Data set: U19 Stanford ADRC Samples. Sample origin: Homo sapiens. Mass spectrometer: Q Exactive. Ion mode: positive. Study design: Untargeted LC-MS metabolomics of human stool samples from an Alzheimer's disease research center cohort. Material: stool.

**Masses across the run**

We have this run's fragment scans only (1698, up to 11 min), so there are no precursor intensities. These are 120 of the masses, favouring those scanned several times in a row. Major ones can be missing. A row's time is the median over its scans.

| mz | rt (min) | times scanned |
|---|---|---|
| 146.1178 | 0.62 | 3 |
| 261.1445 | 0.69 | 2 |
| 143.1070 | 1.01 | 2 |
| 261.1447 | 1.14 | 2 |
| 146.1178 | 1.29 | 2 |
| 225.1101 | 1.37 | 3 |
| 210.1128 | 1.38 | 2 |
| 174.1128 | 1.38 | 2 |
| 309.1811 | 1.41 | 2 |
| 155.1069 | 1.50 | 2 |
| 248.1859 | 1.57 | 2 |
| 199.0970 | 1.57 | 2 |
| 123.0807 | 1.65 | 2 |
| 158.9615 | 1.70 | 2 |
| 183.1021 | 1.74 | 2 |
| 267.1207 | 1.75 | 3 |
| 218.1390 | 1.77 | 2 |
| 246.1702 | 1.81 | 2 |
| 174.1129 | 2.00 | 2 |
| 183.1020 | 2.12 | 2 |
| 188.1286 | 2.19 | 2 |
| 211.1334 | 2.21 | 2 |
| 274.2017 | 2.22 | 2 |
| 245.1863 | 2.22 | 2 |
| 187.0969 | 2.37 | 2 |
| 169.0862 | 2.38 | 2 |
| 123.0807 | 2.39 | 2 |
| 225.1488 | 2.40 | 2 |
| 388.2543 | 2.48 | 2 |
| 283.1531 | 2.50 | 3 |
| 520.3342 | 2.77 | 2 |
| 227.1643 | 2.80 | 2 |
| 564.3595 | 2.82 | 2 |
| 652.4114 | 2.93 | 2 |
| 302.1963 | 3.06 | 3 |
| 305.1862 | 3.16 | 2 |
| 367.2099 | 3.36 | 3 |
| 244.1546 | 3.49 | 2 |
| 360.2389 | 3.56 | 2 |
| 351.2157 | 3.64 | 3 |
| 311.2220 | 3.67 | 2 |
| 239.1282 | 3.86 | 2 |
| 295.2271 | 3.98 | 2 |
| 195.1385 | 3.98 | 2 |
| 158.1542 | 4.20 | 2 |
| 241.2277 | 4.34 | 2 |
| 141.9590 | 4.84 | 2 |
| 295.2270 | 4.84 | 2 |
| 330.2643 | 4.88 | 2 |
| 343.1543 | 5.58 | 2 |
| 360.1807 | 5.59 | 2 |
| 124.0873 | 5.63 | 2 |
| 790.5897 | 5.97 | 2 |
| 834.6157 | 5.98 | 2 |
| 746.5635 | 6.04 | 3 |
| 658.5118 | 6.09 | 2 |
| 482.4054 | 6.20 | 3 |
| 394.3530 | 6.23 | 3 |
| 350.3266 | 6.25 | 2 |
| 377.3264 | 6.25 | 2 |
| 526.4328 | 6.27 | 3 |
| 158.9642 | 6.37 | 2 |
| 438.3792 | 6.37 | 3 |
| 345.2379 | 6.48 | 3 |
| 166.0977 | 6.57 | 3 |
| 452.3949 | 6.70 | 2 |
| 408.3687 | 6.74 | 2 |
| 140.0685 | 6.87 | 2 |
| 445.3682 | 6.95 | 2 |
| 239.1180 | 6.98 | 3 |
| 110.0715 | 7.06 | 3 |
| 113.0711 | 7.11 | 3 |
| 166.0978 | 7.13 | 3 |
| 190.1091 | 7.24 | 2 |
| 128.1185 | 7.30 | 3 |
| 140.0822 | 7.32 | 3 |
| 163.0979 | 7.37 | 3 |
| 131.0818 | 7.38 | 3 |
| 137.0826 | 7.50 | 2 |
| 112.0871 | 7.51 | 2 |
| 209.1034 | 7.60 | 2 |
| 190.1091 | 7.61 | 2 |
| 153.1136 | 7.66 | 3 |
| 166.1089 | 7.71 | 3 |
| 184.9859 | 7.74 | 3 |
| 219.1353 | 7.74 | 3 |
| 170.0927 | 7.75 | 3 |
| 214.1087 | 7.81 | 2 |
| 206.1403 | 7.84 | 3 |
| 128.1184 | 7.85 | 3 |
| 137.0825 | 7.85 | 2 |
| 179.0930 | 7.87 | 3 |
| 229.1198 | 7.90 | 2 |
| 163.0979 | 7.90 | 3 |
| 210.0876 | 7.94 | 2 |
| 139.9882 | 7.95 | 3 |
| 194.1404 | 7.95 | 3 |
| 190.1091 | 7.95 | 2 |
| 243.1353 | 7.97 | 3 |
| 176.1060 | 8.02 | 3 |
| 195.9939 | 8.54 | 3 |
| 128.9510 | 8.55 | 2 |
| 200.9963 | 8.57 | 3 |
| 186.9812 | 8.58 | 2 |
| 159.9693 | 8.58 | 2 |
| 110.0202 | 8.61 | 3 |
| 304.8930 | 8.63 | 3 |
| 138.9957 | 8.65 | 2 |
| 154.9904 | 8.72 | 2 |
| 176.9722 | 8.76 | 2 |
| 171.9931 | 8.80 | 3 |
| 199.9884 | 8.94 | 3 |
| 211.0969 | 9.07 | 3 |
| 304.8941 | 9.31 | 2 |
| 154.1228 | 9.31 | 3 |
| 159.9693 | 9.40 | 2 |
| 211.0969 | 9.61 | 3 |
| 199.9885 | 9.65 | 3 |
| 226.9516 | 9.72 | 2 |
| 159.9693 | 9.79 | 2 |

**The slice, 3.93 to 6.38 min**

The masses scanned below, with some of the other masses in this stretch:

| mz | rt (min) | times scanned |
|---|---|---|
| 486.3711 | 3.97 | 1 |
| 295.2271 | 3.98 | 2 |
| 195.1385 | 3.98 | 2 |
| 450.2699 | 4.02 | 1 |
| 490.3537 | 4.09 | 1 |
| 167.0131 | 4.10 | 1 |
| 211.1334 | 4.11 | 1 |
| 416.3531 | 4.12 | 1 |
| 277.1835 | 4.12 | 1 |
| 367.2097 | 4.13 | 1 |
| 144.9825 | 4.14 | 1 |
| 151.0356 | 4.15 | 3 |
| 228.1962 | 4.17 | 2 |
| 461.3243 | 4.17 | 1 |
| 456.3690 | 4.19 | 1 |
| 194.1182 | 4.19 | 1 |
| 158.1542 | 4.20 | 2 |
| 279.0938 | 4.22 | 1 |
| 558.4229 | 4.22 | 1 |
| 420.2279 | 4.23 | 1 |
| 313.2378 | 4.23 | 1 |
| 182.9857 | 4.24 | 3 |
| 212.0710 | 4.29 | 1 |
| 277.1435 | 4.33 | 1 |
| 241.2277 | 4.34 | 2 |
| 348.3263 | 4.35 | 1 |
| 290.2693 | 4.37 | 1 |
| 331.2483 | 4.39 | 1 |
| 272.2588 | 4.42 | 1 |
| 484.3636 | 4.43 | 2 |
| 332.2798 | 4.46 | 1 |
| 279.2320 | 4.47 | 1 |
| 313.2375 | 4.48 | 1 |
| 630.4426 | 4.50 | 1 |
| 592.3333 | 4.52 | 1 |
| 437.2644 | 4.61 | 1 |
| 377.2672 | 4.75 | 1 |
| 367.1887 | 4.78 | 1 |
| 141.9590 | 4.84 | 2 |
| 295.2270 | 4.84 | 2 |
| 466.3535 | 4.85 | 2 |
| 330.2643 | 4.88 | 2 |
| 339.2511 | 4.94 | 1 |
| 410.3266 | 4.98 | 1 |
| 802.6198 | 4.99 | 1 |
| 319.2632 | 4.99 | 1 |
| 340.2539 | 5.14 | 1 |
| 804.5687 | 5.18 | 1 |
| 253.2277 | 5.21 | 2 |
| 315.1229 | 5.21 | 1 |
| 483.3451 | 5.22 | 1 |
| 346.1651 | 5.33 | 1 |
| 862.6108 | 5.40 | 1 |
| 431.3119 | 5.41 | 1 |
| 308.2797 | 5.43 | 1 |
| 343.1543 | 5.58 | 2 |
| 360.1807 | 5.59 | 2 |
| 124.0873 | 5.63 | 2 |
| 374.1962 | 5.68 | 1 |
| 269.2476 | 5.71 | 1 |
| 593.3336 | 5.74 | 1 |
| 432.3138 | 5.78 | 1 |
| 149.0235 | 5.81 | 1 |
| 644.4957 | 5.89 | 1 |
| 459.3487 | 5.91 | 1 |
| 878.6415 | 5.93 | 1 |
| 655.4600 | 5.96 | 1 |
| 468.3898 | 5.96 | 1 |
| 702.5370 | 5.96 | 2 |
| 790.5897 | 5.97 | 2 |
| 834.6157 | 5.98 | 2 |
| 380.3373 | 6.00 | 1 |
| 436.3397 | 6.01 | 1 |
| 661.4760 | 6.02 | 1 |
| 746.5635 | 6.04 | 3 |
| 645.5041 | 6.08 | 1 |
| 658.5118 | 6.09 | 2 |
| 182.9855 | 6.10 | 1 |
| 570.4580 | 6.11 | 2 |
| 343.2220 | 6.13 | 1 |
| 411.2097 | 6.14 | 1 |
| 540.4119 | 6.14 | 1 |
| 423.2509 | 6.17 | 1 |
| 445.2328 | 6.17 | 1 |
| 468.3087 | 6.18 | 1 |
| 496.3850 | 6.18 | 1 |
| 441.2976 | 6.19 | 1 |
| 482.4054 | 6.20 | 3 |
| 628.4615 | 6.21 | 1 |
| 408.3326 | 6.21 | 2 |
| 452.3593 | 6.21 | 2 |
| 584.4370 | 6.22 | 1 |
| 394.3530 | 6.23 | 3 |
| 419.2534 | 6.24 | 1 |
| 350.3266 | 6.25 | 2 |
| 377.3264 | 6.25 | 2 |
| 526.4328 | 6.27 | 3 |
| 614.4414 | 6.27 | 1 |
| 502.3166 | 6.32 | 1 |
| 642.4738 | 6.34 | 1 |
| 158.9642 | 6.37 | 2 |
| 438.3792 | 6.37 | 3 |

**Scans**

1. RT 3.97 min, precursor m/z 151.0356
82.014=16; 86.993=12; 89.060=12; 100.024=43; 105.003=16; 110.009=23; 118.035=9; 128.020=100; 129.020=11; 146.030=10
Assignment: Likely magnesium adduct ion: MgC5H7N2O2+.

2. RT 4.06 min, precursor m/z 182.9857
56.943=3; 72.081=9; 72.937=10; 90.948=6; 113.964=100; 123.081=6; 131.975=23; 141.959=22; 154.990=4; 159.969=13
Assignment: Likely inorganic or metal-containing ion.

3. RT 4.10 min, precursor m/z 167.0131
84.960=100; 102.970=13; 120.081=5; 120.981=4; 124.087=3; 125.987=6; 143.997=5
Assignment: Likely inorganic or metal-containing ion.

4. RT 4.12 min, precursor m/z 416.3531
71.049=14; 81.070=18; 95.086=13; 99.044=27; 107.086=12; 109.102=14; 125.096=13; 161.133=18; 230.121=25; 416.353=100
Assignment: Ion formula probably C27H46NO2+.
Assigned peaks: 71.049 C4H7O+; 81.070 C6H9+; 95.086 C7H11+; 99.044 C5H7O2+; 107.086 C8H11+; 109.102 C8H13+; 125.096 C8H13O+; 161.133 C12H17+; 416.353 C27H46NO2+ precursor

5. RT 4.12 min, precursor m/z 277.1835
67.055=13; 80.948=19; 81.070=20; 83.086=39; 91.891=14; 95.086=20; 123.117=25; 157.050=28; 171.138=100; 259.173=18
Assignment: C14H29O3S+; most likely C14H28O3S as [M+H]+. No structure assigned.
Assigned peaks: 67.055 C5H7+; 81.070 C6H9+; 83.086 C6H11+; 95.086 C7H11+; 123.117 C9H15+; 171.138 C10H19O2+; 259.173 C14H27O2S+ (loss of H2O)

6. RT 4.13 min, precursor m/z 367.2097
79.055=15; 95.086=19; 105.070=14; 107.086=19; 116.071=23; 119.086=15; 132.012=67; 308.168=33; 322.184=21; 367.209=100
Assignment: Ion formula probably C18H32NaO6+. The call may need more than this one scan.
Assigned peaks: 79.055 C6H7+; 95.086 C7H11+; 105.070 C8H9+; 107.086 C8H11+; 119.086 C9H11+; 367.209 C18H32NaO6+ precursor

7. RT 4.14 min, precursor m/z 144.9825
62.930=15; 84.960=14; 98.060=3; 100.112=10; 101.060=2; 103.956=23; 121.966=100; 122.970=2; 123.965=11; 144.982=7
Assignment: Likely inorganic or metal-containing ion.

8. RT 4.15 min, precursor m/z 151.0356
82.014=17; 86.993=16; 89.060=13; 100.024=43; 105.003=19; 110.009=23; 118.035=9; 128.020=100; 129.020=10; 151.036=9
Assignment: Likely magnesium adduct ion: MgC5H7N2O2+.

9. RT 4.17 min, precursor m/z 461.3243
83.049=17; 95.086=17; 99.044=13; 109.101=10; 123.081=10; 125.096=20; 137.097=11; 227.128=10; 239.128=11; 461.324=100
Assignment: Tentatively CC(CCC(O)CCO)C1CCC2C3C(O)CC4CC(O)CCC4(C)C3CC(O)C12C or a related isomer (C26H46O5, [M+Na]+). This ion alone may not settle the call.
Assigned peaks: 83.049 C5H7O+; 95.086 C7H11+; 99.044 C5H7O2+; 109.101 C8H13+; 123.081 C8H11O+; 125.096 C8H13O+; 137.097 C9H13O+; 227.128 C12H19O4+; 239.128 C13H19O4+; 461.324 C26H46NaO5+ precursor

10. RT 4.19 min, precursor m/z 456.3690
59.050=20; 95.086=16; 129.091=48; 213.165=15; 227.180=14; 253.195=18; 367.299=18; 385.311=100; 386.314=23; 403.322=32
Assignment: Comes out with scan 9, and the two masses fit one molecule, C26H46O5, as [M+Na]+ there and [M+NH4]+ here. From this scan alone: Tentatively CC(O)C(O)CCC(C)C1CCC2C3C(O)CC4CC(O)CCC4(C)C3CC(O)C12C or a related isomer (C26H46O5, [M+NH4]+).
Chance of each structure for C26H46O5 [M+NH4]+: 0.22 CC(O)C(O)CCC(C)C1CCC2C3C(O)CC4CC(O)CCC4(C)C3CC(O)C12C; 0.13 CC(CCC(O)CCO)C1CCC2C3C(O)CC4CC(O)CCC4(C)C3CC(O)C12C; 0.65 something else
Assigned peaks: 59.050 C3H7O+; 95.086 C7H11+; 129.091 C7H13O2+; 213.165 C16H21+; 227.180 C17H23+; 367.299 C26H39O+; 385.311 C26H41O2+; 403.322 C26H43O3+ (loss of 2 H2O + NH3)

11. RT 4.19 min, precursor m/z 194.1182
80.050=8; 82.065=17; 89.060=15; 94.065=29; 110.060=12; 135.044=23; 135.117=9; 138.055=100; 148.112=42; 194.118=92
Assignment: C11H16NO2+; most likely C11H15NO2 as [M+H]+. No structure assigned.
Assigned peaks: 80.050 C5H6N+; 82.065 C5H8N+; 94.065 C6H8N+; 110.060 C6H8NO+ (loss of C5H8O); 135.044 C8H7O2+ (loss of C3H9N); 135.117 C10H15+ (loss of CHNO2); 138.055 C7H8NO2+ (loss of C4H8); 148.112 C10H14N+ (loss of CH2O2); 194.118 C11H16NO2+ precursor

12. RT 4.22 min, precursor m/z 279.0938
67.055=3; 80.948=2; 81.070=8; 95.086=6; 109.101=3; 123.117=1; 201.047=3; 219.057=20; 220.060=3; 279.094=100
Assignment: Composition C18H16OP+; not identified further.

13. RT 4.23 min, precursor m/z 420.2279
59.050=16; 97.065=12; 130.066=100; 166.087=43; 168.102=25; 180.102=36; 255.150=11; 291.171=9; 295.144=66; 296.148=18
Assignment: C25H30N3O3+; most likely C25H29N3O3 as [M+H]+. No structure assigned. A better scan would help confirm this.
Assigned peaks: 59.050 C3H7O+; 97.065 C6H9O+; 130.066 C9H8N+; 166.087 C9H12NO2+; 168.102 C9H14NO2+; 180.102 C10H14NO2+; 255.150 C16H19N2O+; 291.171 C16H23N2O3+; 295.144 C18H19N2O2+

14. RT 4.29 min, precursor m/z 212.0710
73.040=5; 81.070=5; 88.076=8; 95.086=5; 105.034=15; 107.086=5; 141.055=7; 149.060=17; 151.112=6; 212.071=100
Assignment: Ion formula probably C13H10NO2+.

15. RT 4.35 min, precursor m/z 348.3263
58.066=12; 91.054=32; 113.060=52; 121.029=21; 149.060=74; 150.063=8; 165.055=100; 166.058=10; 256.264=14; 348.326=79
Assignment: Fragments with one fitting formula: 113.060 C6H9O2+, 91.054 C7H7+, 58.066 C3H8N+. Formula: undetermined. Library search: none.

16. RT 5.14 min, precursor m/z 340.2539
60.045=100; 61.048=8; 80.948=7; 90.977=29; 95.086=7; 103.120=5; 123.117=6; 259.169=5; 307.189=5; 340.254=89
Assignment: Fragments with one fitting formula: 123.117 C9H15+, 95.086 C7H11+, 60.045 C2H6NO+. Formula: undetermined. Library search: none.

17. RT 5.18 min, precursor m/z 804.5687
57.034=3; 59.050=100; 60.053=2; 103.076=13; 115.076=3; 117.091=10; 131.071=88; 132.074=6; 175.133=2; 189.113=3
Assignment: Ion formula probably C39H82NO15+.
Chance of each structure for C39H78O15 [M+NH4]+: 0.11 CC(O)COC(C)COC(C)COC(C)COC(C)COC(C)COC(C)COC(C)COC(C)COC(C)COC(C)COC(C)COC(C)C(=O)O (in silico); 0.06 CC(O)COC(C)COC(C)COC(C)COC(C)COC(C)COC(C)COC(C)COC(C)COC(C)COC(C)COC(C)COCCC(=O)O; 0.83 something else
Assigned peaks: 59.050 C3H7O+; 103.076 C5H11O2+; 117.091 C6H13O2+; 131.071 C6H11O3+

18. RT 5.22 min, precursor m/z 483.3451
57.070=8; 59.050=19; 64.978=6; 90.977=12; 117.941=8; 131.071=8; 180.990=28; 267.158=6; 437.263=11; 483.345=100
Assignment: Ion formula probably C29H48NaO4+. This ion alone may not settle the call.

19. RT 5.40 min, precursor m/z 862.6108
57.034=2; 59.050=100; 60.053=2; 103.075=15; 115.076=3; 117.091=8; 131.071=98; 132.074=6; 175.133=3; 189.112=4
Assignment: Fragments with one fitting formula: 131.071 C6H11O3+, 117.091 C6H13O2+, 103.075 C5H11O2+, 59.050 C3H7O+. Formula: undetermined. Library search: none.

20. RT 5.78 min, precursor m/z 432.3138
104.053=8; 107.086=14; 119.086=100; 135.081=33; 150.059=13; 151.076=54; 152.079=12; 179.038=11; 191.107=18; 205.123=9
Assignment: Formula candidates: C23H46NO4S+ 0.66. Top candidate: [M+H]+ of C23H45NO4S. Under C23H46NO4S+: fragments: 205.123 C13H17O2+, 191.107 C12H15O2+, 179.038 C6H11O4S+, 151.076 C9H11O2+, 150.059 C5H12NO2S+, 135.081 C9H11O+, 119.086 C9H11+, 107.086 C8H11+, 104.053 C4H10NS+. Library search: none.

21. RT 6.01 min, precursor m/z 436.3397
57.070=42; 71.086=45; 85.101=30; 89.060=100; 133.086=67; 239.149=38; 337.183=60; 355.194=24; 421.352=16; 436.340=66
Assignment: C24H47NNaO4+; most likely C24H47NO4 as [M+Na]+. No structure assigned. Likely class: Carboxylic acids and derivatives. This ion alone may not settle the call.
Assigned peaks: 57.070 C4H9+; 71.086 C5H11+; 85.101 C6H13+; 436.340 C24H47NNaO4+ precursor

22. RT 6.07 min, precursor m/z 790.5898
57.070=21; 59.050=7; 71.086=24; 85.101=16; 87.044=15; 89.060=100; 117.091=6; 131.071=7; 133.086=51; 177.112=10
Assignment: C39H84NO14+; most likely C39H80O14 as [M+NH4]+. No structure assigned. Likely class: Organooxygen compounds.
Chance of each structure for C39H80O14 [M+NH4]+: 0.26 CCCCCCCCCCCCCOCCOCCOCCOCCOCCOCCOCCOCCOCCOCCOCCOCCOCCO; 0.05 CC(C)CCCCCCCCCCOCCOCCOCCOCCOCCOCCOCCOCCOCCOCCOCCOCCOCCO; 0.69 something else
Assigned peaks: 57.070 C4H9+; 59.050 C3H7O+; 71.086 C5H11+; 85.101 C6H13+; 87.044 C4H7O2+; 89.060 C4H9O2+; 117.091 C6H13O2+; 131.071 C6H11O3+; 133.086 C6H13O3+; 177.112 C8H17O4+

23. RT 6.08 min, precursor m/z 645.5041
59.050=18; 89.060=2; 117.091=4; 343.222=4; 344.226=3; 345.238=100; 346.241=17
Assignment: Fragments with one fitting formula: 59.050 C3H7O+. Formula candidates: C35H69N2O8+ 0.09. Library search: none.

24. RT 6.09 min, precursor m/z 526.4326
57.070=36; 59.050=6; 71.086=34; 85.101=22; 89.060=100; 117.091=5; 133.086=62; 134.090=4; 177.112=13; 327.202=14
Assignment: Tentatively CCCCCCCCCCCCCOCCOCCOCCOCCOCCOCCOCCO or a related isomer (C27H56O8, [M+NH4]+).
Assigned peaks: 57.070 C4H9+; 59.050 C3H7O+; 71.086 C5H11+; 85.101 C6H13+; 117.091 C6H13O2+; 327.202 C14H31O8+

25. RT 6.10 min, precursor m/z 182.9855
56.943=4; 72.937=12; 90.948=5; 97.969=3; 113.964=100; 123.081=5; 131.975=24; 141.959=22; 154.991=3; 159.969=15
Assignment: Likely inorganic or metal-containing ion.

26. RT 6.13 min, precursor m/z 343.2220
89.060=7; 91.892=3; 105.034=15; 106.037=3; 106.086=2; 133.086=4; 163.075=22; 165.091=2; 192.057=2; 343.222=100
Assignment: Fragments with one fitting formula: 165.091 C10H13O2+, 133.086 C6H13O3+, 106.086 C4H12NO2+, 89.060 C4H9O2+. Formula candidates: C17H31N2O5+ 0.26. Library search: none.

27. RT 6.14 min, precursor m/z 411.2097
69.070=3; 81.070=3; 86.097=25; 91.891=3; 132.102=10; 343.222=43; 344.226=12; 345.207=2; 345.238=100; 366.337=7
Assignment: Fragments with one fitting formula: 132.102 C6H14NO2+, 86.097 C5H12N+. Formula: undetermined. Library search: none.

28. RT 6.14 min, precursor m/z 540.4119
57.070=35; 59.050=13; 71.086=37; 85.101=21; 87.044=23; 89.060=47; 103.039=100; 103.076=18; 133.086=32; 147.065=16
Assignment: Tentatively CCCCCCCCCCCCCOCCOCCOCCOCCOCCOCCOCC(=O)O or a related isomer (C27H54O9, [M+NH4]+). Likely class: Carboxylic acids and derivatives.
Assigned peaks: 57.070 C4H9+; 59.050 C3H7O+; 71.086 C5H11+; 85.101 C6H13+; 87.044 C4H7O2+; 89.060 C4H9O2+; 103.039 C4H7O3+; 103.076 C5H11O2+; 133.086 C6H13O3+; 147.065 C6H11O4+

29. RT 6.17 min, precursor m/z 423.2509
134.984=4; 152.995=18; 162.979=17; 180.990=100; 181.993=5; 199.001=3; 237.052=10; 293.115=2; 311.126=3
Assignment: [M+H]+ of C20H39O7P; best candidate, uncertain: dibutyl 2-dibutoxyphosphorylbutanedioate, CCCCOC(=O)CC(C(=O)OCCCC)P(=O)(OCCCC)OCCCC.
Chance of each structure for C20H39O7P [M+H]+: 0.63 dibutyl 2-dibutoxyphosphorylbutanedioate, CCCCOC(=O)CC(C(=O)OCCCC)P(=O)(OCCCC)OCCCC; 0.37 something else
Assigned peaks: 134.984 C3H4O4P+; 152.995 C3H6O5P+; 162.979 C4H4O5P+; 180.990 C4H6O6P+; 237.052 C8H14O6P+

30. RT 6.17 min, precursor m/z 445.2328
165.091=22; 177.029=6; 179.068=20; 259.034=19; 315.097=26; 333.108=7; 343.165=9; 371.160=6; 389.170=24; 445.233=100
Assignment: Elutes with scan 29, and the two masses fit one molecule, C20H39O7P, as [M+H]+ there and [M+Na]+ here. Tentatively dibutyl 2-dibutoxyphosphorylbutanedioate, CCCCOC(=O)CC(C(=O)OCCCC)P(=O)(OCCCC)OCCCC or a related isomer (C20H39O7P, [M+Na]+).
Chance of each structure for C20H39O7P [M+Na]+: 0.35 dibutyl 2-dibutoxyphosphorylbutanedioate, CCCCOC(=O)CC(C(=O)OCCCC)P(=O)(OCCCC)OCCCC; 0.04 CC(C)COC(=O)CC(C(=O)OCC(C)C)P(=O)(OCC(C)C)OCC(C)C (in silico); 0.61 something else
Assigned peaks: 165.091 C10H13O2+; 177.029 C4H11NaO4P+; 179.068 C8H12NaO3+; 259.034 C8H13NaO6P+; 315.097 C12H21NaO6P+; 333.108 C12H23NaO7P+; 343.165 C15H29NaO5P+; 371.160 C16H29NaO6P+ (loss of C4H10O); 389.170 C16H31NaO7P+ (loss of C4H8); 445.233 C20H39NaO7P+ precursor

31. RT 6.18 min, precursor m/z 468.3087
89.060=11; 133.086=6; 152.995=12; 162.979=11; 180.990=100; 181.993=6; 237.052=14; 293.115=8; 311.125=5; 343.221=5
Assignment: C22H47NO7P+; most likely C22H43O7P as [M+NH4]+. No structure assigned.
Assigned peaks: 89.060 C4H9O2+; 133.086 C6H13O3+; 152.995 C3H6O5P+; 162.979 C4H4O5P+; 180.990 C4H6O6P+; 237.052 C8H14O6P+; 311.125 C12H24O7P+

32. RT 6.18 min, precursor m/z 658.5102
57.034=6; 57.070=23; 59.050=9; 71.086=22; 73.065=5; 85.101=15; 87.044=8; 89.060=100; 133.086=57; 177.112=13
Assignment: Tentatively C13-Alcohol-10-ethoxylate, CCCCCCCCCCCCCOCCOCCOCCOCCOCCOCCOCCOCCOCCOCCO or a related isomer (C33H68O11, [M+NH4]+). Likely class: Organooxygen compounds.
Chance of each structure for C33H68O11 [M+NH4]+: 0.38 C13-Alcohol-10-ethoxylate, CCCCCCCCCCCCCOCCOCCOCCOCCOCCOCCOCCOCCOCCOCCO; 0.04 CC(C)CCCCCCCCCCOCCOCCOCCOCCOCCOCCOCCOCCOCCOCCO; 0.58 something else
Assigned peaks: 57.034 C3H5O+; 57.070 C4H9+; 59.050 C3H7O+; 71.086 C5H11+; 73.065 C4H9O+; 85.101 C6H13+; 87.044 C4H7O2+; 89.060 C4H9O2+; 133.086 C6H13O3+; 177.112 C8H17O4+

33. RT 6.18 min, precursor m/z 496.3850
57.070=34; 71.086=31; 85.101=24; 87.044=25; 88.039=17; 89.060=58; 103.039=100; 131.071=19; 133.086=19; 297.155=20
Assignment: Tentatively CCCCCCCCCCCCCOCCOCCOCCOCCOCCOCC(=O)O or a related isomer (C25H50O8, [M+NH4]+).
Assigned peaks: 57.070 C4H9+; 71.086 C5H11+; 85.101 C6H13+; 87.044 C4H7O2+; 89.060 C4H9O2+; 103.039 C4H7O3+; 131.071 C6H11O3+; 133.086 C6H13O3+; 297.155 C12H25O8+

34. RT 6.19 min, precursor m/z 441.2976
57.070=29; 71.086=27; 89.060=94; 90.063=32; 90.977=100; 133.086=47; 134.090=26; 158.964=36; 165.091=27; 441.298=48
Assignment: Ion formula probably C26H42NaO4+.

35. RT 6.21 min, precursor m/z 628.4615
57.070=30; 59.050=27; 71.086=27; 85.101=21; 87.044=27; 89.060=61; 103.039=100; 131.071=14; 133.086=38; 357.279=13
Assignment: Tentatively CCCCCCCCCCCCCOCCOCCOCCOCCOCCOCCOCCOCCOCC(=O)O or a related isomer (C31H62O11, [M+NH4]+). Likely class: Carboxylic acids and derivatives.
Assigned peaks: 57.070 C4H9+; 59.050 C3H7O+; 71.086 C5H11+; 85.101 C6H13+; 87.044 C4H7O2+; 89.060 C4H9O2+; 103.039 C4H7O3+; 131.071 C6H11O3+; 133.086 C6H13O3+

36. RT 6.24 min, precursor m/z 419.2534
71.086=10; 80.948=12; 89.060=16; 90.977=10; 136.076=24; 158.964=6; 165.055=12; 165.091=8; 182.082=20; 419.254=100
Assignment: Fragments with one fitting formula: 136.076 C8H10NO+, 89.060 C4H9O2+, 71.086 C5H11+. Formula: undetermined. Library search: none.

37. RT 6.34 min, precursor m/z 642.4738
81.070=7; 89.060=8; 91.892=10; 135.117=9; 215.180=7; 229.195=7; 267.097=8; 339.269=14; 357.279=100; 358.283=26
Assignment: Fragments with one fitting formula: 135.117 C10H15+, 89.060 C4H9O2+, 81.070 C6H9+. Formula: undetermined. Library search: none.

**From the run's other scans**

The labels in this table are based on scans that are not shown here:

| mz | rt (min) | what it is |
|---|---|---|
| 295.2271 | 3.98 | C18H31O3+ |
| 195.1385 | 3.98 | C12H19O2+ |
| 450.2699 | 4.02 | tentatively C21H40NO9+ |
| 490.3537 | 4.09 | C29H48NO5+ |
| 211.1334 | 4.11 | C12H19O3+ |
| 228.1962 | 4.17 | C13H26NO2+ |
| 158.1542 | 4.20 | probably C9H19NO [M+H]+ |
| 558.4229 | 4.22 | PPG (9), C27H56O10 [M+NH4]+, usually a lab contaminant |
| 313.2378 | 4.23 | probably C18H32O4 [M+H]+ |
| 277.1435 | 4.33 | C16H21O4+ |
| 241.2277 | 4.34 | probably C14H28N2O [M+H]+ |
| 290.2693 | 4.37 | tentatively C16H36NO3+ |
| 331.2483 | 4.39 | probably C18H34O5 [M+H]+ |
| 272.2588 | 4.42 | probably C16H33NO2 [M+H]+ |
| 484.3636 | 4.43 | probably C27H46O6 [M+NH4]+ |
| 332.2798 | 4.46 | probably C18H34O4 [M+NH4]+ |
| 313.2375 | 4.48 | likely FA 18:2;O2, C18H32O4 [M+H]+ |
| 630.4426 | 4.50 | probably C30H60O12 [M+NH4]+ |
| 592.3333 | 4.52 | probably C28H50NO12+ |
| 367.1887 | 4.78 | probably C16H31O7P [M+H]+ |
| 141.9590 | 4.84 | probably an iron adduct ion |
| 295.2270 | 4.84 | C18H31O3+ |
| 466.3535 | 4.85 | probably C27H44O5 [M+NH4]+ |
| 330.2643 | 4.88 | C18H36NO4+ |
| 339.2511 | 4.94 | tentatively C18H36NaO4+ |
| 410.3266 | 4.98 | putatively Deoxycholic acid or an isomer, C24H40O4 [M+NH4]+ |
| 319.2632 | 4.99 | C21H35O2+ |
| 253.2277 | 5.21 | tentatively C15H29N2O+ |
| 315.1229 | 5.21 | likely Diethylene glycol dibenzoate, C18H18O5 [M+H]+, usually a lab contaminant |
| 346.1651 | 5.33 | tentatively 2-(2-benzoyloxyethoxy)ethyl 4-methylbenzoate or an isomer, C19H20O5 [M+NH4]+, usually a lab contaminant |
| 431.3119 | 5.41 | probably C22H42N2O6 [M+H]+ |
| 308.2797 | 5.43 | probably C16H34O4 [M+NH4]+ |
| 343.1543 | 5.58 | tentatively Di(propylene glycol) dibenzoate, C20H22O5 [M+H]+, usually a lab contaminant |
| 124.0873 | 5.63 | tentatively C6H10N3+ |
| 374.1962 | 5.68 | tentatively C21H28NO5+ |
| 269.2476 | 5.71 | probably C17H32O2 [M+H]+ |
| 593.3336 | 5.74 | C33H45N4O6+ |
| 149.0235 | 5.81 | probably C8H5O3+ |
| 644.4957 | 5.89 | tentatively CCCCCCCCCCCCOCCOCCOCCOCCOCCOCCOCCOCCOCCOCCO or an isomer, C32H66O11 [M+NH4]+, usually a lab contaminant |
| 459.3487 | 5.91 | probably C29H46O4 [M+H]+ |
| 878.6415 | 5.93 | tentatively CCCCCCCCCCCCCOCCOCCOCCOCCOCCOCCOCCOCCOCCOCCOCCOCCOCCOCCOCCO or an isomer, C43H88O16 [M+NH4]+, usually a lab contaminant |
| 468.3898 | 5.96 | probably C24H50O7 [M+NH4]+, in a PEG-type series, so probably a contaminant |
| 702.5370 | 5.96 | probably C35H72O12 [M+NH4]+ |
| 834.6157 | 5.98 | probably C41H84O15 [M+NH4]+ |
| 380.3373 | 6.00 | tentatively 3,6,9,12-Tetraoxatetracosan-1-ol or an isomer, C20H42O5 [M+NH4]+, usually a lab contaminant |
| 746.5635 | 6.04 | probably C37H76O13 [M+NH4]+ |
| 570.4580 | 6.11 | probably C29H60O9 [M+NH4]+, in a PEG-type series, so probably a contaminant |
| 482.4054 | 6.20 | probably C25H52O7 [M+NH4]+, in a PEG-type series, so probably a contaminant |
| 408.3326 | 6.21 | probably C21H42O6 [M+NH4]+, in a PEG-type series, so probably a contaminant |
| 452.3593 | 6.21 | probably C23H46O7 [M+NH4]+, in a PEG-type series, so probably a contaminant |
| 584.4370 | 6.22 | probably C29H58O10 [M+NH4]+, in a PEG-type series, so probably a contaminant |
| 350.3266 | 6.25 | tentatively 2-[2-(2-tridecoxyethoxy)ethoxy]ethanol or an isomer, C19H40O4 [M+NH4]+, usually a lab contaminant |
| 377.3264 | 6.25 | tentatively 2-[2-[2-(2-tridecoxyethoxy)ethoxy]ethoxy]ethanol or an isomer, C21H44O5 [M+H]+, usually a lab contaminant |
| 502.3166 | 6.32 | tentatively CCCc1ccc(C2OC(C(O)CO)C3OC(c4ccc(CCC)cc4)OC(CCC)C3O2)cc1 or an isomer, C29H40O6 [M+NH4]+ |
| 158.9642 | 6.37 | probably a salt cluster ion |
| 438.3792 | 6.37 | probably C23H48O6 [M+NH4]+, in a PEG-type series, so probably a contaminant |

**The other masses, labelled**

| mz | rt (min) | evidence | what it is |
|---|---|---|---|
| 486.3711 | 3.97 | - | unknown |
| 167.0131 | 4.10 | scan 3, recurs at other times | probably an inorganic or metal-containing ion (perhaps background, or a peak's tail) |
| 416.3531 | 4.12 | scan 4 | tentatively C27H46NO2+ |
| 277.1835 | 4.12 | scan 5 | probably C14H28O3S [M+H]+ |
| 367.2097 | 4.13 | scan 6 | tentatively C18H32NaO6+ |
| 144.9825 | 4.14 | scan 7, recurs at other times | probably an inorganic or metal-containing ion (perhaps background, or a peak's tail) |
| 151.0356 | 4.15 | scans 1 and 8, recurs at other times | probably a magnesium adduct ion (perhaps background, or a peak's tail) |
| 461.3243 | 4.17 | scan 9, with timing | tentatively CC(CCC(O)CCO)C1CCC2C3C(O)CC4CC(O)CCC4(C)C3CC(O)C12C or an isomer, C26H46O5 [M+Na]+, though it may just be [M+Na]+ of the molecule that gives 456.3690 (C26H46O5) |
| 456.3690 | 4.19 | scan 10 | tentatively CC(O)C(O)CCC(C)C1CCC2C3C(O)CC4CC(O)CCC4(C)C3CC(O)C12C or an isomer, C26H46O5 [M+NH4]+ |
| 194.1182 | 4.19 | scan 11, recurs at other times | probably C11H15NO2 [M+H]+ (perhaps background, or a peak's tail) |
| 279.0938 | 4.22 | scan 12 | probably C18H16OP+ |
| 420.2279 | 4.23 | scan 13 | probably C25H29N3O3 [M+H]+ |
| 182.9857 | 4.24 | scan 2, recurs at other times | probably an inorganic or metal-containing ion (perhaps background, or a peak's tail) |
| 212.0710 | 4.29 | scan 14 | tentatively C13H10NO2+ |
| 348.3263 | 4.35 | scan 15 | unknown |
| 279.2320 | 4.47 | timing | probably [M+H-2H2O]+ of the molecule that gives 332.2798 (C18H34O4) |
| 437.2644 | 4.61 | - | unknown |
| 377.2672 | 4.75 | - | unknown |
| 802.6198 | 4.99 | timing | probably [2M+NH4]+ of the molecule that gives 410.3266 (putatively Deoxycholic acid or an isomer) |
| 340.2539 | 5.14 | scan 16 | unknown |
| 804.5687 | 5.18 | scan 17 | tentatively C39H82NO15+ |
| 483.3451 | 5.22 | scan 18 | tentatively C29H48NaO4+ |
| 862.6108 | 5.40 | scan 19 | unknown |
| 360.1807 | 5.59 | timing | probably [M+NH4]+ of the molecule that gives 343.1543 (tentatively Di(propylene glycol) dibenzoate), usually a lab contaminant |
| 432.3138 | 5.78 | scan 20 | unknown |
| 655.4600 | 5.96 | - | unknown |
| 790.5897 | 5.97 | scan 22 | probably C39H80O14 [M+NH4]+ |
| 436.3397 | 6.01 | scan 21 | probably C24H47NO4 [M+Na]+ |
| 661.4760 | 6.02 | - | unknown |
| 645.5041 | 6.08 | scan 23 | unknown |
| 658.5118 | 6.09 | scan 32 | tentatively C13-Alcohol-10-ethoxylate or an isomer, C33H68O11 [M+NH4]+, usually a lab contaminant |
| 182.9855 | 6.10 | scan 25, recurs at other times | probably an inorganic or metal-containing ion (perhaps background, or a peak's tail) |
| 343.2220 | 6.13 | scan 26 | unknown |
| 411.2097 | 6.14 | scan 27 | unknown |
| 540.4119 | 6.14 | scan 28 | tentatively CCCCCCCCCCCCCOCCOCCOCCOCCOCCOCCOCC(=O)O or an isomer, C27H54O9 [M+NH4]+, usually a lab contaminant |
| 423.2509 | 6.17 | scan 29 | tentatively dibutyl 2-dibutoxyphosphorylbutanedioate, C20H39O7P [M+H]+, usually a lab contaminant |
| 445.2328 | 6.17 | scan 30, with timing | probably [M+Na]+ of the molecule that gives 423.2509 (tentatively dibutyl 2-dibutoxyphosphorylbutanedioate), usually a lab contaminant |
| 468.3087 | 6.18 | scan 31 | probably C22H43O7P [M+NH4]+ |
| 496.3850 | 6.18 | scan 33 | tentatively CCCCCCCCCCCCCOCCOCCOCCOCCOCCOCC(=O)O or an isomer, C25H50O8 [M+NH4]+, usually a lab contaminant |
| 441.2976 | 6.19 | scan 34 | tentatively C26H42NaO4+ |
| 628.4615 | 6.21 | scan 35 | tentatively CCCCCCCCCCCCCOCCOCCOCCOCCOCCOCCOCCOCCOCC(=O)O or an isomer, C31H62O11 [M+NH4]+, usually a lab contaminant |
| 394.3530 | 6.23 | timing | probably [M+NH4]+ of the molecule that gives 377.3264 (C21H44O5), usually a lab contaminant |
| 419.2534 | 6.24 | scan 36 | unknown |
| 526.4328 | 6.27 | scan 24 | tentatively CCCCCCCCCCCCCOCCOCCOCCOCCOCCOCCOCCO or an isomer, C27H56O8 [M+NH4]+, usually a lab contaminant |
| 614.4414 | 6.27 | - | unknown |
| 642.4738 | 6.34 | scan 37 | unknown |

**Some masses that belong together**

- At 4.46 min, 2 masses probably come from one molecule, C18H34O4: 332.2798 [M+NH4]+ and 279.2320 [M+H-2H2O]+.
- At 4.98 min, 2 masses probably come from one molecule, putatively Deoxycholic acid or an isomer (C24H40O4): 410.3266 [M+NH4]+ and 802.6198 [2M+NH4]+.
- At 5.58 min, 2 masses probably come from one molecule, tentatively Di(propylene glycol) dibenzoate (C20H22O5), usually a lab contaminant: 343.1543 [M+H]+ and 360.1807 [M+NH4]+.
- At 6.17 min, 2 masses probably come from one molecule, tentatively dibutyl 2-dibutoxyphosphorylbutanedioate (C20H39O7P), usually a lab contaminant: 423.2509 [M+H]+ and 445.2328 [M+Na]+.
- At 6.25 min, 2 masses probably come from one molecule, tentatively 2-[2-[2-(2-tridecoxyethoxy)ethoxy]ethoxy]ethanol or an isomer (C21H44O5), usually a lab contaminant: 377.3264 [M+H]+ and 394.3530 [M+NH4]+.